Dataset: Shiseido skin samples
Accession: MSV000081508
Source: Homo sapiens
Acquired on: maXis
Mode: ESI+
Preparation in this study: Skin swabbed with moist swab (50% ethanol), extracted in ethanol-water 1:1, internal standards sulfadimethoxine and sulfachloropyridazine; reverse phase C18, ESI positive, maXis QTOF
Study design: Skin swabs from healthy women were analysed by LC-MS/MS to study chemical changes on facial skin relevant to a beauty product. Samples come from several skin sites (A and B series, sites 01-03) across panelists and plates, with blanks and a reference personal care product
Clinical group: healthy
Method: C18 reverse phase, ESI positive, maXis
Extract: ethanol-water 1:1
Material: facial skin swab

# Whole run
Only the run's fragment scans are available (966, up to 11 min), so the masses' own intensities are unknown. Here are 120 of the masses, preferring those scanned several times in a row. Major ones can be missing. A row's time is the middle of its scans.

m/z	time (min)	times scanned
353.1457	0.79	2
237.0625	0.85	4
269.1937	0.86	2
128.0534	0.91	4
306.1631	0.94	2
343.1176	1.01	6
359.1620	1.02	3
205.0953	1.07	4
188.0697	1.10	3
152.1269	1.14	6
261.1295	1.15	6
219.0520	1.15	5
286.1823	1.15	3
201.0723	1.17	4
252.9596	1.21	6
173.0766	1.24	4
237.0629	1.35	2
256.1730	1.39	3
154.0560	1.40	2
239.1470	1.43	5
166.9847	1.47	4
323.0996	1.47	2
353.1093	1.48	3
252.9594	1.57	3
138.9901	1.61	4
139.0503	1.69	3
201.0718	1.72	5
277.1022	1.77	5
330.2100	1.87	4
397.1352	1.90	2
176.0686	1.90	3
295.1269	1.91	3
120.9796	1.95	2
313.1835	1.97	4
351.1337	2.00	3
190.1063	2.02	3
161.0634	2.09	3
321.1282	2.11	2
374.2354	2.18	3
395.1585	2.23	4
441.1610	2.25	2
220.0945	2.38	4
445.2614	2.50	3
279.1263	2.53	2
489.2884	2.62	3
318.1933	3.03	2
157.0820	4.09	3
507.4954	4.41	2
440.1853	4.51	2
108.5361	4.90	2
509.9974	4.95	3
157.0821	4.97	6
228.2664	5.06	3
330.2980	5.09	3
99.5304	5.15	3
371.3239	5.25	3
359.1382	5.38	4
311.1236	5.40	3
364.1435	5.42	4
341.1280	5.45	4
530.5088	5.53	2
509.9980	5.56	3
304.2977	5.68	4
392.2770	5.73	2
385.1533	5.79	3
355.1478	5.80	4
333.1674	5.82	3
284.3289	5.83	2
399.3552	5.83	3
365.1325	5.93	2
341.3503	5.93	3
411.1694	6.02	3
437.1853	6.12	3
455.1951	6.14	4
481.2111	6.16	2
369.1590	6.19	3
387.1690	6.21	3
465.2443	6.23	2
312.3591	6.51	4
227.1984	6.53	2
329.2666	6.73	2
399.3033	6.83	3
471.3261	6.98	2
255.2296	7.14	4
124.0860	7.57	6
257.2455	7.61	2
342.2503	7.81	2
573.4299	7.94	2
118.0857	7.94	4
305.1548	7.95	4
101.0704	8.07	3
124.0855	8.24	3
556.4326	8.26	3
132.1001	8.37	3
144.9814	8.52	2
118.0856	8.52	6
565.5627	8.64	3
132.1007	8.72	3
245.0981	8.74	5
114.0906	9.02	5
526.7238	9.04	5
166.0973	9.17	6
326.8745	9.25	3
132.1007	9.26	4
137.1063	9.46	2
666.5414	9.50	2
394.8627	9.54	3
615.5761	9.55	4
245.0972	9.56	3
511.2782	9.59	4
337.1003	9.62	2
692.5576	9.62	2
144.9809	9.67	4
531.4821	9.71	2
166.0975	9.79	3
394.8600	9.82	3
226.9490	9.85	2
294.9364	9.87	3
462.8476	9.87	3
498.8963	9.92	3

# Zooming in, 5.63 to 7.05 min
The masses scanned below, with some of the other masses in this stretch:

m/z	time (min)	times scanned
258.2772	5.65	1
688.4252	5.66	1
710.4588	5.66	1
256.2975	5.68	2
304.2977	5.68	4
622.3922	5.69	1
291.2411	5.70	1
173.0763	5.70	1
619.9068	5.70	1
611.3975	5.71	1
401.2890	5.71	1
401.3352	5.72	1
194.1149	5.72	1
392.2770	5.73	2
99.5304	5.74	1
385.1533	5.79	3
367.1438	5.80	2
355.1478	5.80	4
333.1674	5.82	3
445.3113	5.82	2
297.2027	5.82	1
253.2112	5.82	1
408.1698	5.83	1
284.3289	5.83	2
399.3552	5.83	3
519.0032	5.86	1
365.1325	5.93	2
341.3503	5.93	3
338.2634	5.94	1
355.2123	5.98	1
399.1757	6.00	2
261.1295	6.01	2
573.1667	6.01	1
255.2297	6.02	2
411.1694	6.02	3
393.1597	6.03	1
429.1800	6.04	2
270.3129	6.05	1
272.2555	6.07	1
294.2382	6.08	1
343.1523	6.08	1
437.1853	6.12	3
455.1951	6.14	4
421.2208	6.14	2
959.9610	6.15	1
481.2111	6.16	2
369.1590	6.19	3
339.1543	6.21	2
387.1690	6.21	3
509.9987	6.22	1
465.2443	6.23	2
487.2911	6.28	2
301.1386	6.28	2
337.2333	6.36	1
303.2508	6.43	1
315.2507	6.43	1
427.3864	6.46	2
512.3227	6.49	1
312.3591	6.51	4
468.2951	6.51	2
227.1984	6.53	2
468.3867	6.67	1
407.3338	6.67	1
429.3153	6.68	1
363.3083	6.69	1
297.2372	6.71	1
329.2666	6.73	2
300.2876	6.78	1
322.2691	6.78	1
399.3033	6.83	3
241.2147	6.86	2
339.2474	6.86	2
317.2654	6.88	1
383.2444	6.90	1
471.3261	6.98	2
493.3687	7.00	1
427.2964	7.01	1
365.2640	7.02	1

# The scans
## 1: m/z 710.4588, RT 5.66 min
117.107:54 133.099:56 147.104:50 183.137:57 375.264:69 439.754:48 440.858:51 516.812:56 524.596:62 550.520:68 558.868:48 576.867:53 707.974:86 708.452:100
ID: Ion formula probably C31H68NO16+. A better scan would help confirm this. Much of the strong signal is not assigned to this ion.

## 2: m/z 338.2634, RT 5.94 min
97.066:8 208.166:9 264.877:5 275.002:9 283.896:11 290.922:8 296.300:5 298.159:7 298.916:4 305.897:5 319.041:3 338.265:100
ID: The ion is C18H37NNaO3+. This ion alone may not settle the call.

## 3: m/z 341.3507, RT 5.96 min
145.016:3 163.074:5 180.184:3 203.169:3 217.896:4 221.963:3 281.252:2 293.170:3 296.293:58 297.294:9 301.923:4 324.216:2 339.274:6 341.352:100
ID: Losses from the precursor: C2H7N to 296.293. Ion C21H45N2O+, likely [M+H]+ of C21H44N2O; structure open. A better scan would help confirm this. (p = 0.76).
Ranked candidates for C21H44N2O [M+H]+: N-[3-(dimethylamino)propyl]hexadecanamide, CCCCCCCCCCCCCCCC(=O)NCCCN(C)C: 32%; N-[2-(dimethylamino)ethyl]heptadecanamide, CCCCCCCCCCCCCCCCC(=O)NCCN(C)C: 4%; something else: 64%

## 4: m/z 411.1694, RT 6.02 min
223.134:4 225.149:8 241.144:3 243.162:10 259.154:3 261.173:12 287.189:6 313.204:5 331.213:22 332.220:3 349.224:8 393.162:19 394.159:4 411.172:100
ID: Losses from the precursor: H2O to 393.162, SO3 to 331.213. Candidate ion formulas, none certain: C17H33O7P2+ 0.40. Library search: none.

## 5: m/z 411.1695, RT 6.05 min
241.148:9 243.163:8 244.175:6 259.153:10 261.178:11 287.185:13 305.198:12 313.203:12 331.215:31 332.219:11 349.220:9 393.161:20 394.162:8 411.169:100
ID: Losses from the precursor: H2O to 393.161, SO3 to 331.215. Candidate ion formulas, none certain: C18H27N4O5S+ 0.08. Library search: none.

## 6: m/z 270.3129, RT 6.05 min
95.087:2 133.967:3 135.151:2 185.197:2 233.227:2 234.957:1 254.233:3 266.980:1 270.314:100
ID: Ion formula probably C18H40N+. A better scan would help confirm this.

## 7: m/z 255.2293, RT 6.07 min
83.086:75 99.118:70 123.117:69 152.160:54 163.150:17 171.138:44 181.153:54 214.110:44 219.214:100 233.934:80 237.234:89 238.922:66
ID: The ion is C16H31O2+. A better scan would help confirm this. Much of the strong signal is not assigned to this ion.

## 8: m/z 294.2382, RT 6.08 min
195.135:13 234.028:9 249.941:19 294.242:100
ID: Ion formula probably C16H33NNaO2+. This ion alone may not settle the call.

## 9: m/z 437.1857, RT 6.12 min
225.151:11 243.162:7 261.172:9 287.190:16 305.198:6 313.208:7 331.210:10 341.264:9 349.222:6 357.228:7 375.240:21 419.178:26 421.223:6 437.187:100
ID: Losses from the precursor: H2O to 419.178, SO3 to 357.228. Candidate ion formulas, none certain: C19H35O7P2+ 0.48. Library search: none.

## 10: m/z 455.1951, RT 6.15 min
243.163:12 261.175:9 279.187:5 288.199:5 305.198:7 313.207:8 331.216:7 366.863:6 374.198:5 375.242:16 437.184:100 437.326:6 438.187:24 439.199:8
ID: Losses from the precursor: H2O to 437.184, SO3 to 375.242. Formula: undetermined. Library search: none.

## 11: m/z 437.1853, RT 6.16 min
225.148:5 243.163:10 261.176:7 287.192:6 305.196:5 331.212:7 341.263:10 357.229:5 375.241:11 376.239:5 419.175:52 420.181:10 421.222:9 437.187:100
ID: Losses from the precursor: H2O to 419.175. Candidate ion formulas, none certain: C19H35O7P2+ 0.31. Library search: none.

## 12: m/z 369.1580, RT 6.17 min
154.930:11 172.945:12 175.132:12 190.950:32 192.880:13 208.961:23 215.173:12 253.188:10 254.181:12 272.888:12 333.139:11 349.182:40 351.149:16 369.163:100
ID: Losses from the precursor: H2O to 351.149, 2 H2O to 333.139. Formula: undetermined. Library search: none.

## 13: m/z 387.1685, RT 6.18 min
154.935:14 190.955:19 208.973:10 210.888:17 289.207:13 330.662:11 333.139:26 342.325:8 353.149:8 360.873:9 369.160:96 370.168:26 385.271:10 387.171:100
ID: Losses from the precursor: H2O to 369.160, 3 H2O to 333.139. Formula: undetermined. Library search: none.

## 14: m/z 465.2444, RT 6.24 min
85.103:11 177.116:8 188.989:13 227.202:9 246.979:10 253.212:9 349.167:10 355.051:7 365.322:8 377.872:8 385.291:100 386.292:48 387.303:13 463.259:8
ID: Losses from the precursor: SO3 to 385.291. Tentatively CCCCCCCCCCCCOCCOCCOCCOCCOS(=O)(=O)O or a related isomer (C20H42O8S, [M+Na]+). A better scan would help confirm this. (p = 0.52)

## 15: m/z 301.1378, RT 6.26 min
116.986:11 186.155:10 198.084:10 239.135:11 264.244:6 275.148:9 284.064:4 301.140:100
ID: The ion is C16H22NaO4+. This ion alone may not settle the call.

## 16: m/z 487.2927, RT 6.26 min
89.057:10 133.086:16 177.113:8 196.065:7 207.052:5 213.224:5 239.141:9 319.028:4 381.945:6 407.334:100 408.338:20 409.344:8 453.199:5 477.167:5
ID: Ion C22H47O9S+, likely [M+H]+ of C22H46O9S; structure open. This ion alone may not settle the call. (p = 0.75)

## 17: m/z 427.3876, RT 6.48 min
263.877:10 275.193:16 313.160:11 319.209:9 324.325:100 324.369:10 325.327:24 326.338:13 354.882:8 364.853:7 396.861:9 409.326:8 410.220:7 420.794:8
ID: Tentatively carboxymethyl-dimethyl-[3-(octadecanoylamino)propyl]azanium, CCCCCCCCCCCCCCCCCC(=O)NCCC[N+](C)(C)CC(=O)[O-] or a related isomer (C25H50N2O3, [M+H]+). A better scan would help confirm this. (p = 0.53)

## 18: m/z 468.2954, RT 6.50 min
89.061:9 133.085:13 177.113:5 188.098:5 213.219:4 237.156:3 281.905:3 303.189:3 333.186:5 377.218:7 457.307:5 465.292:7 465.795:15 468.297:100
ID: Small ions: 89.061 C4H9O2+. Formula: undetermined. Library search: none.

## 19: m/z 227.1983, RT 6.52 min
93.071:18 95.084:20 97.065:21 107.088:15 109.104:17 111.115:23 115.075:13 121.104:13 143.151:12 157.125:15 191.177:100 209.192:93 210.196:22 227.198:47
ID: Losses from the precursor: 2 H2O to 191.177. Ion C14H27O2+, likely [M+H]+ of C14H26O2; structure open. (p = 0.86).
Ranked candidates for C14H26O2 [M+H]+: delta-Tetradecalactone, CCCCCCCCCC1CCCC(=O)O1: 19%; something else: 81%

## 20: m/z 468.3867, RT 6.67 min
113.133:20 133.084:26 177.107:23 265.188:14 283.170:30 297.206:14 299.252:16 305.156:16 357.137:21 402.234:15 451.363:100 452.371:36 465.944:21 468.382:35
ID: Losses from the precursor: NH3 to 451.363. Ion formula probably C24H54NO7+. A better scan would help confirm this. Much of the strong signal is not assigned to this ion.

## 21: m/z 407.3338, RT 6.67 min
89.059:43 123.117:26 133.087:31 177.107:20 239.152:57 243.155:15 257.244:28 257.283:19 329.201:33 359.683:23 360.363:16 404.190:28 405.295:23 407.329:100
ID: Small ions: 89.059 C4H9O2+. Formula: undetermined. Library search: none.

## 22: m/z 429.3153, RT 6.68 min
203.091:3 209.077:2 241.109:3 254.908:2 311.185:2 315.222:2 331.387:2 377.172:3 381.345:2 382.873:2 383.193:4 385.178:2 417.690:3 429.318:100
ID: Ion formula probably C22H46NaO6+. This ion alone may not settle the call.

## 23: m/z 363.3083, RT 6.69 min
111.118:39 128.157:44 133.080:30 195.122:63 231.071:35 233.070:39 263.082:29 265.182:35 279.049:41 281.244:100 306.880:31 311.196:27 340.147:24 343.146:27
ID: The ion is C20H43O5+. A better scan would help confirm this. Much of the strong signal is not assigned to this ion.

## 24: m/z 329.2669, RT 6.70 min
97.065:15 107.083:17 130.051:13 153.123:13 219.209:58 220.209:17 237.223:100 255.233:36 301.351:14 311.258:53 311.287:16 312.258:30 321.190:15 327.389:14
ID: Losses from the precursor: H2O to 311.258. Ion C19H37O4+, likely [M+H]+ of C19H36O4; structure open. (p = 0.73)

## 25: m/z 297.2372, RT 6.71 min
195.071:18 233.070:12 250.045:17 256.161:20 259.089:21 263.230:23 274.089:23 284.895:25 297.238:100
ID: Ion formula probably C16H34NaO3+. This ion alone may not settle the call. Much of the strong signal is not assigned to this ion.

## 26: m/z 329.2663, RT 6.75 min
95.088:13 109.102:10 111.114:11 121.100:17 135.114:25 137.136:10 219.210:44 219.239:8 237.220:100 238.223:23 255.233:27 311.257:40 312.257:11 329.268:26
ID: Losses from the precursor: H2O to 311.257. A weak lead: MG 16:1, C19H36O4, [M+H]+. A better scan would help confirm this. (p = 0.54)

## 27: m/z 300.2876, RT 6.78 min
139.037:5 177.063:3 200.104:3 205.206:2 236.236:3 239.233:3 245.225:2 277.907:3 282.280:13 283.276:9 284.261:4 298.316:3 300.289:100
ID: Ion formula probably C18H38NO2+.

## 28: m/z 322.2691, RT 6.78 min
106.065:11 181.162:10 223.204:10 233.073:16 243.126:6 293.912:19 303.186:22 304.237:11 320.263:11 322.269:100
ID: Ion formula probably C18H37NNaO2+. This ion alone may not settle the call.

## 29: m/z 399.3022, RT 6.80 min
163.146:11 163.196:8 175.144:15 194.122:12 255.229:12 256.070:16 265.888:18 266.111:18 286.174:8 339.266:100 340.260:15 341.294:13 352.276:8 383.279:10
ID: Candidate ion formulas, none certain: C25H39N2O2+ 0.16. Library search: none.

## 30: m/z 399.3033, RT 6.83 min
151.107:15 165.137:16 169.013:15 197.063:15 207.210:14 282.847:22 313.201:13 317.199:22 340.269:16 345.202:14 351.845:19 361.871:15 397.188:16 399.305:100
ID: Ion formula probably C21H44NaO5+. This ion alone may not settle the call. Much of the strong signal is not assigned to this ion.

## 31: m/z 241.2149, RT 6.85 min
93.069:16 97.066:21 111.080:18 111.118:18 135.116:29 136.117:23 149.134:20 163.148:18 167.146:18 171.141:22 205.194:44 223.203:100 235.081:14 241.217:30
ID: Losses from the precursor: H2O to 223.203, 2 H2O to 205.194. Peaks explained: 223.203 C15H27O+, 205.194 C15H25+, 97.066 C6H9O+. Ion C15H29O2+, likely [M+H]+ of C15H28O2; structure open. (p = 0.78)

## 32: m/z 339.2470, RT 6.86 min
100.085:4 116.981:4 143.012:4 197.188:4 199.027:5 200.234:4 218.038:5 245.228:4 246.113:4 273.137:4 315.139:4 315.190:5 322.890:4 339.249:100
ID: Ion formula probably C18H36NaO4+. This ion alone may not settle the call.

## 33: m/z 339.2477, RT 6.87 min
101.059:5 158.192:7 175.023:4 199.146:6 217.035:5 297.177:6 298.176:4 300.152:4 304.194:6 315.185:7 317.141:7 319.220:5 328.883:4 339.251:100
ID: Ion formula probably C18H36NaO4+. This ion alone may not settle the call.

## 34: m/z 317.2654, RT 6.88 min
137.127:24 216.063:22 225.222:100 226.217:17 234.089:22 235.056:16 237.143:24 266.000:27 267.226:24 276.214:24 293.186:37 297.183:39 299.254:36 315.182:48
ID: Losses from the precursor: H2O to 299.254. Ion formula probably C18H37O4+. A better scan would help confirm this. Much of the strong signal is not assigned to this ion.

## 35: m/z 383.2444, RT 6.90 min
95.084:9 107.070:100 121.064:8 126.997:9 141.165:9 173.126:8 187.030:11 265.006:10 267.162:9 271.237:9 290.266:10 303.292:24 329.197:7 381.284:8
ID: Tentatively 2-(2-tetradecoxyethoxy)ethyl hydrogen sulfate, CCCCCCCCCCCCCCOCCOCCOS(=O)(=O)O or a related isomer (C18H38O6S, [M+H]+). (p = 0.63) Class: Organic sulfuric acids and derivatives. A better scan would help confirm this.

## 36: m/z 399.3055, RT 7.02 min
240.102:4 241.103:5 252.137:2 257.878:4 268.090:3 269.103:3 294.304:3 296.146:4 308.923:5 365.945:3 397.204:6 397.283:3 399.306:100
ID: Ion formula probably C21H44NaO5+. This ion alone may not settle the call.

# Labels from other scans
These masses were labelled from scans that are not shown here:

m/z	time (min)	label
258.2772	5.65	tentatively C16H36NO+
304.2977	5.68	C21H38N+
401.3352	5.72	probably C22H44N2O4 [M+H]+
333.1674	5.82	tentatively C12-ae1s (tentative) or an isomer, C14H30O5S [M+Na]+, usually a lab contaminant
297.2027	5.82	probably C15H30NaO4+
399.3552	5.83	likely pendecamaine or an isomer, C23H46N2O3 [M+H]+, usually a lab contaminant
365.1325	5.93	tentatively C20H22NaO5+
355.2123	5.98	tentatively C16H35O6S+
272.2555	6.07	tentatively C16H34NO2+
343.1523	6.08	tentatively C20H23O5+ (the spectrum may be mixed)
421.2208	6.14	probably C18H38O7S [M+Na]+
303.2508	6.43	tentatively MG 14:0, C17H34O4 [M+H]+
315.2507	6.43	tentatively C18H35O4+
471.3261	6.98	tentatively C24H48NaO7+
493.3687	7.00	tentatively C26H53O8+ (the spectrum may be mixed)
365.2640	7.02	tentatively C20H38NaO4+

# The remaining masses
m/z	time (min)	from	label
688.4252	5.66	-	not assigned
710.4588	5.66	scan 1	tentatively C31H68NO16+ (the spectrum may be mixed)
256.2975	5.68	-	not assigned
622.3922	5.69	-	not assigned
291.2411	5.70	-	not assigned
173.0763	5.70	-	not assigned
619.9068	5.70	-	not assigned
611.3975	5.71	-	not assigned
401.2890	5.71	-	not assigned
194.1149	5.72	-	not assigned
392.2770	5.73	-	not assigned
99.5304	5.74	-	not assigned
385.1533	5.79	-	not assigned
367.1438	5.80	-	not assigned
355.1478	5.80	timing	probably [M+2Na-H]+ of the molecule that gives 333.1674 (tentatively C12-ae1s (tentative) or an isomer), usually a lab contaminant
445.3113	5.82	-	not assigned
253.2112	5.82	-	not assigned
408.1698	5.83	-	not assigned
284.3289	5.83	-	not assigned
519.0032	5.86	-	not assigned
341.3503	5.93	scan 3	probably C21H44N2O [M+H]+
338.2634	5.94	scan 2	probably C18H37NNaO3+
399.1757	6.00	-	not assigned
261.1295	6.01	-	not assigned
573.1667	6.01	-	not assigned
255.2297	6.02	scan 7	probably C16H31O2+ (the spectrum may be mixed)
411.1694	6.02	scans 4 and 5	not assigned
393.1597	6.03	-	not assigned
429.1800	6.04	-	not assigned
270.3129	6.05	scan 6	tentatively C18H40N+
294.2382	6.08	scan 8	tentatively C16H33NNaO2+
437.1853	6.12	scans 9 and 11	not assigned
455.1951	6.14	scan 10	not assigned
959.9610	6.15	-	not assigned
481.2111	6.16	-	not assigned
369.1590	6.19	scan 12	not assigned
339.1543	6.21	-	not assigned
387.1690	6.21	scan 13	not assigned
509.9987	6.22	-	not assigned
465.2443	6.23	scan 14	tentatively CCCCCCCCCCCCOCCOCCOCCOCCOS(=O)(=O)O or an isomer, C20H42O8S [M+Na]+, usually a lab contaminant
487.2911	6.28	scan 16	probably C22H46O9S [M+H]+
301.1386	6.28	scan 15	probably C16H22NaO4+
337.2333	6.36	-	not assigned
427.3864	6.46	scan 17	tentatively carboxymethyl-dimethyl-[3-(octadecanoylamino)propyl]azanium or an isomer, C25H50N2O3 [M+H]+, usually a lab contaminant
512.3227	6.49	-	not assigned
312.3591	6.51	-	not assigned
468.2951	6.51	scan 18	not assigned
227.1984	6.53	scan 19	probably C14H26O2 [M+H]+
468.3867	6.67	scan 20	tentatively C24H54NO7+ (the spectrum may be mixed)
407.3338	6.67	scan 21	not assigned
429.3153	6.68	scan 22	tentatively C22H46NaO6+
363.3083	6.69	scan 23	probably C20H43O5+ (the spectrum may be mixed)
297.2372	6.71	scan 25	tentatively C16H34NaO3+ (the spectrum may be mixed)
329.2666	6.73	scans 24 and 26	tentatively MG 16:1, C19H36O4 [M+H]+
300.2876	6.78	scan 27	tentatively C18H38NO2+
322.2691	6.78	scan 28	tentatively C18H37NNaO2+
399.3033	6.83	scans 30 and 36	tentatively C21H44NaO5+ (the spectrum may be mixed)
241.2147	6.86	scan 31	probably C15H28O2 [M+H]+
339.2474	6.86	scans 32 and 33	tentatively C18H36NaO4+
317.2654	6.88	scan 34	tentatively C18H37O4+ (the spectrum may be mixed)
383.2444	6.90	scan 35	tentatively 2-(2-tetradecoxyethoxy)ethyl hydrogen sulfate or an isomer, C18H38O6S [M+H]+, usually a lab contaminant
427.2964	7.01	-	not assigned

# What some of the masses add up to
- At 5.82 min, 2 masses probably come from one molecule, tentatively C12-ae1s (tentative) or an isomer (C14H30O5S), usually a lab contaminant: 333.1674 [M+Na]+ and 355.1478 [M+2Na-H]+.